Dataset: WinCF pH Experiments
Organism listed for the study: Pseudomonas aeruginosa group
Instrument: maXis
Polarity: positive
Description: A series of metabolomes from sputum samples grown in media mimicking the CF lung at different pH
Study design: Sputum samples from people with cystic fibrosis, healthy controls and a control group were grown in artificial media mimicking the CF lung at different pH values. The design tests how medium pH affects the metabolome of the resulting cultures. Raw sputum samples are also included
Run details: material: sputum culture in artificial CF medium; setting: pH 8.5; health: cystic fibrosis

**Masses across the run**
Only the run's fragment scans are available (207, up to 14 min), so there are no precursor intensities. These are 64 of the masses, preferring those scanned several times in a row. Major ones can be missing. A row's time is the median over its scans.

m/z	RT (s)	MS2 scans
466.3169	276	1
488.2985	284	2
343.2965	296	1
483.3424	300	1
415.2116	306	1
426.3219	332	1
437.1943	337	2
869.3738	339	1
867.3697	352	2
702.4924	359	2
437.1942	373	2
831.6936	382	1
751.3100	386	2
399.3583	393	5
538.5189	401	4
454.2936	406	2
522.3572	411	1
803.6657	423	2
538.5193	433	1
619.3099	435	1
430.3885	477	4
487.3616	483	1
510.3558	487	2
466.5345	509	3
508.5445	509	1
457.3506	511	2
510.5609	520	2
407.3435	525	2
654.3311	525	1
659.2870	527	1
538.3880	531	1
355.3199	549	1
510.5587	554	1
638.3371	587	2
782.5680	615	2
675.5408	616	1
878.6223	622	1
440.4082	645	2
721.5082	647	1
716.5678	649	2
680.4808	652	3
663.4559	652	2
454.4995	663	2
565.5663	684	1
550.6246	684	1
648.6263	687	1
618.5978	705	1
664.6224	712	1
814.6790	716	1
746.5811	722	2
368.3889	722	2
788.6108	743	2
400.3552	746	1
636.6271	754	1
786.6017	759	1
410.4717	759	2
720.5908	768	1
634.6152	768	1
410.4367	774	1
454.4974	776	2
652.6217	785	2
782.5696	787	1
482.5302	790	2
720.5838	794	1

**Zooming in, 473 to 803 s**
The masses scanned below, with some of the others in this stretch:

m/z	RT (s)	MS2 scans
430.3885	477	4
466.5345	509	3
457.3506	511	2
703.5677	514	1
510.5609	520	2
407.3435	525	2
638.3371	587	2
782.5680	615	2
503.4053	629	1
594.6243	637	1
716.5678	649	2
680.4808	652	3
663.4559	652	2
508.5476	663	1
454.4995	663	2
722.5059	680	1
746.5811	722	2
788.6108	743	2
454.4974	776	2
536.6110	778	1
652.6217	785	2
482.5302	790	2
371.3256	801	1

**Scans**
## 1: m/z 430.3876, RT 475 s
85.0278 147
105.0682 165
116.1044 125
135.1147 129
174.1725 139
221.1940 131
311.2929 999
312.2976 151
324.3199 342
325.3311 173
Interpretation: Ion formula probably C25H52NO4+. This scan alone may not settle the call. Much of the strong signal is not assigned to this ion.

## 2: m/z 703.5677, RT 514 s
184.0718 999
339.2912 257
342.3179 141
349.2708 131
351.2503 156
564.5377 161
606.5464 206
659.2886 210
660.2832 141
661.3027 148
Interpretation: Unknown.

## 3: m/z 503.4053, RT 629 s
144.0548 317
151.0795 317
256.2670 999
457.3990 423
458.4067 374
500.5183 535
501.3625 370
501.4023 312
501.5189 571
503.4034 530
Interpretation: Precursor loses CH2O2 to 457.3990. Fragments with one fitting formula: 144.0548 C8H6N3+.

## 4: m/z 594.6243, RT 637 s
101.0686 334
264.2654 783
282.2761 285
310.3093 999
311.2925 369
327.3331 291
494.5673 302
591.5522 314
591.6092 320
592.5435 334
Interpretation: No confident match or formula.

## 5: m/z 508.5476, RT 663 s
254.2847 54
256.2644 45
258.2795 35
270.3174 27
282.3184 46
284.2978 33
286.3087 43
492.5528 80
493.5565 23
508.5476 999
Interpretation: Unassigned.

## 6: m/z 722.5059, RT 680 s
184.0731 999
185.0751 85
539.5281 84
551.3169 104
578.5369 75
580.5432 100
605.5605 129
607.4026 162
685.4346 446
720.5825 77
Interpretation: Ion formula probably C39H74NNaO7P+. Another ion of the same compound would help confirm this. (p = 0.61).
Annotated peaks: 580.5432 C38H71NNaO+

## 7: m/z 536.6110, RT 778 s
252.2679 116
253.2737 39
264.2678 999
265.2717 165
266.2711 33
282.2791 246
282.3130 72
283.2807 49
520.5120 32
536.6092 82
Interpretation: Candidate ion formulas, none certain: C37H78N+ 0.22.

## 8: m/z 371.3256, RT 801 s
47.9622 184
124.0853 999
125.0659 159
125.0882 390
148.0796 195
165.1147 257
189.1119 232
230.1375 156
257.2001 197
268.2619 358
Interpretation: Ion formula probably C21H43N2O3+. This scan alone may not settle the call. Much of the strong signal is not assigned to this ion.

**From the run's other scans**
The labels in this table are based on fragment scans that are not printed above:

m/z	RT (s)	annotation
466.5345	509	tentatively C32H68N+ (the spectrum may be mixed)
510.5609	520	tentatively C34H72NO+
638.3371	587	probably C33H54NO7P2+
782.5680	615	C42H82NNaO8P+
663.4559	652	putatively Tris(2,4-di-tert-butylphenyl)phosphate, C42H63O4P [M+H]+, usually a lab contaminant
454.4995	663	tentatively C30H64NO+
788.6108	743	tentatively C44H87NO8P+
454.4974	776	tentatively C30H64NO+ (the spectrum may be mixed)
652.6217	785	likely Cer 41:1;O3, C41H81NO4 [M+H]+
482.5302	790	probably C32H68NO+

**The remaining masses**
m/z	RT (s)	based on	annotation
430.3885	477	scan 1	tentatively C25H52NO4+ (the spectrum may be mixed)
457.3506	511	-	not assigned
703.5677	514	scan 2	not assigned
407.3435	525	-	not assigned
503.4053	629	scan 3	not assigned
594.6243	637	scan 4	not assigned
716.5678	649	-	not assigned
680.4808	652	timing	probably [M+NH4]+ of the molecule that gives 663.4559 (putatively Tris(2,4-di-tert-butylphenyl)phosphate), usually a lab contaminant
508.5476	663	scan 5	not assigned
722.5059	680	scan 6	tentatively C39H74NNaO7P+
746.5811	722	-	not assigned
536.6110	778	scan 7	not assigned
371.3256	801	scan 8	tentatively C21H43N2O3+ (the spectrum may be mixed)

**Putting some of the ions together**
- At 652 s, 2 masses probably come from one molecule, putatively Tris(2,4-di-tert-butylphenyl)phosphate (C42H63O4P), usually a lab contaminant: 663.4559 [M+H]+ and 680.4808 [M+NH4]+.